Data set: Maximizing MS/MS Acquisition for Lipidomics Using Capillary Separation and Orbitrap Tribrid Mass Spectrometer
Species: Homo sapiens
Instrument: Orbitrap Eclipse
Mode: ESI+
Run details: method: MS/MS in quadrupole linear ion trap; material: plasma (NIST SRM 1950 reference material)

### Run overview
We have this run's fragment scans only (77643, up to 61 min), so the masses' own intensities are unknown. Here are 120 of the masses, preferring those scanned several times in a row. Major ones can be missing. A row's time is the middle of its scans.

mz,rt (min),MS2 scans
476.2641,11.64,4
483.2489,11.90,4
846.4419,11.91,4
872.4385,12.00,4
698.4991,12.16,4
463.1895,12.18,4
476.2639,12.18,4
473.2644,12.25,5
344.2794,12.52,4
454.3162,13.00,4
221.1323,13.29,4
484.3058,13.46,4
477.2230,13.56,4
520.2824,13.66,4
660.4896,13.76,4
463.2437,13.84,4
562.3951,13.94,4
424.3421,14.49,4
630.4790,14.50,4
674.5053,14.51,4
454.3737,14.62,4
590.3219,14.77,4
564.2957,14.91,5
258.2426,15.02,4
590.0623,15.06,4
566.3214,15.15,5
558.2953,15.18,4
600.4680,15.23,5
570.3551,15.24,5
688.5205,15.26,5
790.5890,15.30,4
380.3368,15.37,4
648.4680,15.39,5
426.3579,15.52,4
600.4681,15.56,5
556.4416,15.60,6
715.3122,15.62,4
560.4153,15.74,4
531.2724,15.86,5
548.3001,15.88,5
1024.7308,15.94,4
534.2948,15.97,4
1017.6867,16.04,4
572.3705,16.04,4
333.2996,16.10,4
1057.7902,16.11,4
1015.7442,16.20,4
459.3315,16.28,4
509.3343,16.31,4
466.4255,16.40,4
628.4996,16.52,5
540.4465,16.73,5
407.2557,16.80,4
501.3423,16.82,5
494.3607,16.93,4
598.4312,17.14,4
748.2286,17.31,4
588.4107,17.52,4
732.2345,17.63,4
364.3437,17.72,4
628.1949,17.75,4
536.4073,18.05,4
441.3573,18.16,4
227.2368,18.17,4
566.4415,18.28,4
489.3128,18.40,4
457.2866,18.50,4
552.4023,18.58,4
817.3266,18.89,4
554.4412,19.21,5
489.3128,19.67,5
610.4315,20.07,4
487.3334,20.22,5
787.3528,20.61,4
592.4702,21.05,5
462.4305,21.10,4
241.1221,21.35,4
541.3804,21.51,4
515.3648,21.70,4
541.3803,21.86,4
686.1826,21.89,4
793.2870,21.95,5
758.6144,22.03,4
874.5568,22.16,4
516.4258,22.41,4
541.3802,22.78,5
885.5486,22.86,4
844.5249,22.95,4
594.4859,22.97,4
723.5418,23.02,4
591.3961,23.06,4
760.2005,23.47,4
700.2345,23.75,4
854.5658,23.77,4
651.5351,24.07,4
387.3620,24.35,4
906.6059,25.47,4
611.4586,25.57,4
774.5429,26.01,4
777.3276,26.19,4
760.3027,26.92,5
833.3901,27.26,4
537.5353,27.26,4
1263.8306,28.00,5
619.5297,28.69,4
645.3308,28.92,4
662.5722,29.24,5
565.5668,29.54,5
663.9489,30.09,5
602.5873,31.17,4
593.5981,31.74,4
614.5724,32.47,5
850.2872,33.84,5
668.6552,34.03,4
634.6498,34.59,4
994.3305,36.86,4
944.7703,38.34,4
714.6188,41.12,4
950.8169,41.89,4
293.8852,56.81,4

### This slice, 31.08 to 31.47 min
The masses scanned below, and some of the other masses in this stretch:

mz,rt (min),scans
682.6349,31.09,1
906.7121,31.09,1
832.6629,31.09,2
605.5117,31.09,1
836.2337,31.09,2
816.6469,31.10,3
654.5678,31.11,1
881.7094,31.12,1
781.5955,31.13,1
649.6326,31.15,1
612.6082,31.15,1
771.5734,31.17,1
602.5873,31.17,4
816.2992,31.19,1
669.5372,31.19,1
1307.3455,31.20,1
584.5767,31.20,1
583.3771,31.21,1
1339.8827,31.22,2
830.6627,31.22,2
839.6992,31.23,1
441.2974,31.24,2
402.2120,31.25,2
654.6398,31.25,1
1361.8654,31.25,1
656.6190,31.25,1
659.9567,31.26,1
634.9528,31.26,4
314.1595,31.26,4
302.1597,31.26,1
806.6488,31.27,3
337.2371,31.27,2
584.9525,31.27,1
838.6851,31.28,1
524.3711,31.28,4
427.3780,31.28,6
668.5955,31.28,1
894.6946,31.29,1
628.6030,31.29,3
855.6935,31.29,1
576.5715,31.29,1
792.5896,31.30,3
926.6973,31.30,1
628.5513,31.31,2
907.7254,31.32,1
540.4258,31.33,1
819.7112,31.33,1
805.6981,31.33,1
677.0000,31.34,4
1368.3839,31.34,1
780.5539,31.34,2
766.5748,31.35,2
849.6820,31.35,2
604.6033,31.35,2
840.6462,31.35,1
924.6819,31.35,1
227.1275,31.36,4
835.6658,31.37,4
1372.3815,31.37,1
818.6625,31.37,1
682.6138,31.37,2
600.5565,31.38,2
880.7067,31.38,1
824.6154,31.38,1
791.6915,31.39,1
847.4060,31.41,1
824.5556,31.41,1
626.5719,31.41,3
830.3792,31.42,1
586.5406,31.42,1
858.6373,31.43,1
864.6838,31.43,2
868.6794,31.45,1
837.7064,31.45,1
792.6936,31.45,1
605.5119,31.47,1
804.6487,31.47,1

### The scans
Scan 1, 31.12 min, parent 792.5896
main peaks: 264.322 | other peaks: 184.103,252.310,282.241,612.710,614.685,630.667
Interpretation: Ion formula probably C46H83NO7P+. Much of the strong signal is not assigned to this ion.

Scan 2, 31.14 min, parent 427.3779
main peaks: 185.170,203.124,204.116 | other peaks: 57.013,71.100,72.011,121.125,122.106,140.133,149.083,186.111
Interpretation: Composition C26H51O4+; not identified further. A better scan would help confirm this. Much of the strong signal is not assigned to this ion.

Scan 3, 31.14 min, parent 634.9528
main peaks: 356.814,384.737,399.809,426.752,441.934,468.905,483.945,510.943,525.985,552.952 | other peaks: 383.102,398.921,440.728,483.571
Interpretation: Reads as inorganic or metal-containing ion.

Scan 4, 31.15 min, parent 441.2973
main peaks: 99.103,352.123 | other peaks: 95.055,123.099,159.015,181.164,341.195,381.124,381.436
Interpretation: Ion formula probably C26H42NaO4+. A better scan would help confirm this.

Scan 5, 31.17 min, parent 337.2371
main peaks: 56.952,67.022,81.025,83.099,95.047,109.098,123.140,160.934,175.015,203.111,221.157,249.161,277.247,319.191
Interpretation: Ion formula probably C20H33O4+. Much of the strong signal is not assigned to this ion.

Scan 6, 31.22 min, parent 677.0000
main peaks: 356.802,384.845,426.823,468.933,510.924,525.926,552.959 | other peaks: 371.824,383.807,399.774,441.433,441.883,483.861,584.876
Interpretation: Reads as inorganic or metal-containing ion.

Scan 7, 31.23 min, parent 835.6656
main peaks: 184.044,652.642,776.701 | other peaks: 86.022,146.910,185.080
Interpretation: Composition C47H93N2NaO6P+; not identified further. A better scan would help confirm this.

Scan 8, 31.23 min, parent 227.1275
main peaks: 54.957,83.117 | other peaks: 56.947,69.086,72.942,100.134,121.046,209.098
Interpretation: Composition C12H19O4+; not identified further. A better scan would help confirm this. Much of the strong signal is not assigned to this ion.

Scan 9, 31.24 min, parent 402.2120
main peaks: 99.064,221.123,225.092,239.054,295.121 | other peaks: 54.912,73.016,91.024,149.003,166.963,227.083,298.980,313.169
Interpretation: Reads as siloxane background ion. A better scan would help confirm this.

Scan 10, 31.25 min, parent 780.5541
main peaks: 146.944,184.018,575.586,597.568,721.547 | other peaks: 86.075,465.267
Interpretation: Probably PC 34:2, C42H80NO8P, as [M+Na]+. Another ion of the same compound would help confirm this.
Annotated peaks:
146.944: CHNaO5P+
721.547: C41H79NaO6P+

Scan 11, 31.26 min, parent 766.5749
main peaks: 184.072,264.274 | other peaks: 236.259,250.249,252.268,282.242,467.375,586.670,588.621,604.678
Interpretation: Ion formula probably C44H81NO7P+. A better scan would help confirm this. Much of the strong signal is not assigned to this ion.

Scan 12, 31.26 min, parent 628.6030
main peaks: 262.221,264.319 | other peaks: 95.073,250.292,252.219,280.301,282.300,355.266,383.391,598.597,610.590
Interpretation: Ion formula probably C42H78NO2+. A better scan would help confirm this. Much of the strong signal is not assigned to this ion.

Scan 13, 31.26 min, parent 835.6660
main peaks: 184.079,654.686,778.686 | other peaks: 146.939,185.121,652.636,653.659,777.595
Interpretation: Composition C47H93N2NaO6P+; not identified further. A better scan would help confirm this.

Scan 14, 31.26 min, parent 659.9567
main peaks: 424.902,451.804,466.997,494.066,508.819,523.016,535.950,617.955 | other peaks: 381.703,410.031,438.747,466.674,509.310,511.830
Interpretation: Reads as inorganic or metal-containing ion.

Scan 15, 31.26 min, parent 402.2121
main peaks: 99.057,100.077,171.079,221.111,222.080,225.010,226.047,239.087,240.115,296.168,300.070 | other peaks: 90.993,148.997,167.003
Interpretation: Reads as siloxane background ion. A better scan would help confirm this.

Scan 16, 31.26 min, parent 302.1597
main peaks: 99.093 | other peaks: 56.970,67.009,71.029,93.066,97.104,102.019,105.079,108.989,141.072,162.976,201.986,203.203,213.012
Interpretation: Composition C14H24NO6+; not identified further. A better scan would help confirm this. Much of the strong signal is not assigned to this ion.

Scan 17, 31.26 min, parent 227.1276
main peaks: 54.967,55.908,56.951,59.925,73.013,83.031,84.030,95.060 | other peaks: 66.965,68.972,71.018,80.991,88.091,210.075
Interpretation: Composition C12H19O4+; not identified further. A better scan would help confirm this. Much of the strong signal is not assigned to this ion.

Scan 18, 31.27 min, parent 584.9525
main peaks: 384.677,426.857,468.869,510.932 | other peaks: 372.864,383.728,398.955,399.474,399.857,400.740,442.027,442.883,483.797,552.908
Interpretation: Reads as inorganic or metal-containing ion.

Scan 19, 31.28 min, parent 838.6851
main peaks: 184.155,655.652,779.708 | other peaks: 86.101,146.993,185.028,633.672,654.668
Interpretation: Ion formula probably C47H95N2NaO6P+. The selected precursor is its M+1 isotope peak.

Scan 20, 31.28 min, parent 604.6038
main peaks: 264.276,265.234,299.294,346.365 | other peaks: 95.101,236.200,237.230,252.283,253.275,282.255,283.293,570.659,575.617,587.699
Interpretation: Composition C40H78NO2+; not identified further. A better scan would help confirm this. Much of the strong signal is not assigned to this ion.

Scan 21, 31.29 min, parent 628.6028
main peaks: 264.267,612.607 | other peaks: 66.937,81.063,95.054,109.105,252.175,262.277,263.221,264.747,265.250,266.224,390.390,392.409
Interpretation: Level 3: Cer 18:1;O2/24:2 | C42H79NO3 | [M+H-H2O]+.
Annotated peaks:
264.267: C18H34N+

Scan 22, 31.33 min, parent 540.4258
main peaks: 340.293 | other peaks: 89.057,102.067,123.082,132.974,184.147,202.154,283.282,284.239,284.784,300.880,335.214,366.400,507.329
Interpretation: Ion formula probably C31H58NO6+. A better scan would help confirm this. Much of the strong signal is not assigned to this ion.

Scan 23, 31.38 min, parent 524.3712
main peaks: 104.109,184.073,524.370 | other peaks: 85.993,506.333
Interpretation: Composition C26H55NO7P+; not identified further. Likely class: Glycerophospholipids.
Annotated peaks:
184.073: C5H15NO4P+
524.370: C26H55NO7P+ (precursor)

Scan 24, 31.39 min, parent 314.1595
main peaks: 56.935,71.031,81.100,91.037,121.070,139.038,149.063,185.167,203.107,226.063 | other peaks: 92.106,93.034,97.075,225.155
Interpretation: Ion formula probably C15H24NO6+. Much of the strong signal is not assigned to this ion.

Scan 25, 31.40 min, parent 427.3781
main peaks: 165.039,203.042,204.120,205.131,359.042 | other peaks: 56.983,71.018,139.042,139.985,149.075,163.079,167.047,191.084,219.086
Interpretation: Composition C26H51O4+; not identified further. A better scan would help confirm this. Much of the strong signal is not assigned to this ion.

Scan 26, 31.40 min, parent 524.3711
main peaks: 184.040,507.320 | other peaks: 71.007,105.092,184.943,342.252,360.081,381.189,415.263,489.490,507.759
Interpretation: Composition C26H55NO7P+; not identified further. A better scan would help confirm this.

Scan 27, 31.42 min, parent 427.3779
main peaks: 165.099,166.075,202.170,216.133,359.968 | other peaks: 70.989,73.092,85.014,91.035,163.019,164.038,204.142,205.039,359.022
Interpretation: Composition C26H51O4+; not identified further. A better scan would help confirm this. Much of the strong signal is not assigned to this ion.

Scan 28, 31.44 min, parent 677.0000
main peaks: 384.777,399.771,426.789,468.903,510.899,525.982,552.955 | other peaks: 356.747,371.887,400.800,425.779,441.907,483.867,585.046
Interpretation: Reads as inorganic or metal-containing ion.

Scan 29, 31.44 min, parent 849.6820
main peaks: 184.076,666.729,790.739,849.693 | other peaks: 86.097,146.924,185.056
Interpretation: Composition C48H95N2NaO6P+; not identified further. A better scan would help confirm this.

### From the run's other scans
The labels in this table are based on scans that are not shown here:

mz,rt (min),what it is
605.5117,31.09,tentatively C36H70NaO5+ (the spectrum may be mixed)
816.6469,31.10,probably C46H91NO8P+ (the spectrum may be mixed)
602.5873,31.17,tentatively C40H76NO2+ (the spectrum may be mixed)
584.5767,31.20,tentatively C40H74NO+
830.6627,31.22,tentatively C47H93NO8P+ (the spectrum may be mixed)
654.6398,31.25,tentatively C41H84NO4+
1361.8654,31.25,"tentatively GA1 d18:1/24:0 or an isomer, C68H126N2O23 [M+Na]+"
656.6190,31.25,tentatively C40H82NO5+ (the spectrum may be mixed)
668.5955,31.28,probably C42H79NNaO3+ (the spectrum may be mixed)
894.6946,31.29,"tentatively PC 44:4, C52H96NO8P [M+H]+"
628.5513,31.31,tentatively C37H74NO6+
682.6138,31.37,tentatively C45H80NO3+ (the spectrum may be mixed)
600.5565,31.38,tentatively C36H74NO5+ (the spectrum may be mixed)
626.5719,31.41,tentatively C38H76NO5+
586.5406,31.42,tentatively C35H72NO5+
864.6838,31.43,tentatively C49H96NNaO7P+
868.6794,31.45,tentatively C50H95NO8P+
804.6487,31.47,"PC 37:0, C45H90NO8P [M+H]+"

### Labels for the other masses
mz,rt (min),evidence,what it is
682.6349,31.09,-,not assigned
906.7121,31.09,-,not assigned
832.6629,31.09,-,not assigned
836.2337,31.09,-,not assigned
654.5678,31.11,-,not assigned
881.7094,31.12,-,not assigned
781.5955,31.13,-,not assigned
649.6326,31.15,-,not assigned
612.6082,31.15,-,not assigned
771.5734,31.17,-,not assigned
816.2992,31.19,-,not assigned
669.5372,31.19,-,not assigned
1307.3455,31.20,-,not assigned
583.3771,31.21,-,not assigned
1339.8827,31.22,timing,probably [M+H]+ of the molecule that gives 1361.8654 (tentatively GA1 d18:1/24:0 or an isomer)
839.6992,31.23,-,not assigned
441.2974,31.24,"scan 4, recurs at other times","tentatively C26H42NaO4+ (perhaps background, or a peak's tail)"
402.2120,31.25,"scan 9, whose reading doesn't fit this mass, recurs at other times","not assigned (perhaps background, or a peak's tail)"
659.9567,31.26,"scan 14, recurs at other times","probably an inorganic or metal-containing ion (perhaps background, or a peak's tail)"
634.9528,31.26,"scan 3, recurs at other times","probably an inorganic or metal-containing ion (perhaps background, or a peak's tail)"
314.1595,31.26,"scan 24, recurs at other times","tentatively C15H24NO6+ (the spectrum may be mixed) (perhaps background, or a peak's tail)"
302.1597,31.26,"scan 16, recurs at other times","probably C14H24NO6+ (the spectrum may be mixed) (perhaps background, or a peak's tail)"
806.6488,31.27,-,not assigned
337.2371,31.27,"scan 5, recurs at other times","tentatively C20H33O4+ (the spectrum may be mixed) (perhaps background, or a peak's tail)"
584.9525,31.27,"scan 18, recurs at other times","probably an inorganic or metal-containing ion (perhaps background, or a peak's tail)"
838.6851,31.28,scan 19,perhaps an isotope peak of C47H95N2NaO6P+
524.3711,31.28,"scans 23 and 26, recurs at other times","C26H55NO7P+ (perhaps background, or a peak's tail)"
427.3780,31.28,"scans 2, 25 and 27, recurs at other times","probably C26H51O4+ (the spectrum may be mixed) (perhaps background, or a peak's tail)"
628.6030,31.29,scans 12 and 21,"Cer 18:1;O2/24:2, C42H79NO3 [M+H-H2O]+"
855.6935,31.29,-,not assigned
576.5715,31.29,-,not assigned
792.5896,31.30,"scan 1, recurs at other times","tentatively C46H83NO7P+ (the spectrum may be mixed) (perhaps background, or a peak's tail)"
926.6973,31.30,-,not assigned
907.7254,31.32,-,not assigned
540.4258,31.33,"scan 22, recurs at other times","tentatively C31H58NO6+ (the spectrum may be mixed) (perhaps background, or a peak's tail)"
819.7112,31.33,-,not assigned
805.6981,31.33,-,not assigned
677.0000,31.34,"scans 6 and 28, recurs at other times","probably an inorganic or metal-containing ion (perhaps background, or a peak's tail)"
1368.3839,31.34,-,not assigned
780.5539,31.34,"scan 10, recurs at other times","likely PC 34:2, C42H80NO8P [M+Na]+ (perhaps background, or a peak's tail)"
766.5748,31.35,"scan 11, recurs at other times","tentatively C44H81NO7P+ (the spectrum may be mixed) (perhaps background, or a peak's tail)"
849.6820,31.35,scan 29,probably C48H95N2NaO6P+
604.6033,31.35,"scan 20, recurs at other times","probably C40H78NO2+ (the spectrum may be mixed) (perhaps background, or a peak's tail)"
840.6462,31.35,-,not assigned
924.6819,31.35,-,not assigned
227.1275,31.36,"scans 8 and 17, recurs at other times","probably C12H19O4+ (the spectrum may be mixed) (perhaps background, or a peak's tail)"
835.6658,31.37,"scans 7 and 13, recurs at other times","probably C47H93N2NaO6P+ (perhaps background, or a peak's tail)"
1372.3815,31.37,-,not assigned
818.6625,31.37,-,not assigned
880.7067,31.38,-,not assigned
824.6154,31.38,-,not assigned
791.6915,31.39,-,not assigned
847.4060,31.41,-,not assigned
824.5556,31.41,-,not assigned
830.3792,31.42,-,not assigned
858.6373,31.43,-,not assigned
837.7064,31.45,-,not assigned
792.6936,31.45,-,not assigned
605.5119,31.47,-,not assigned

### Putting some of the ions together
- At 31.25 min, 2 masses probably come from one molecule, tentatively GA1 d18:1/24:0 or an isomer (C68H126N2O23): 1361.8654 [M+Na]+ and 1339.8827 [M+H]+.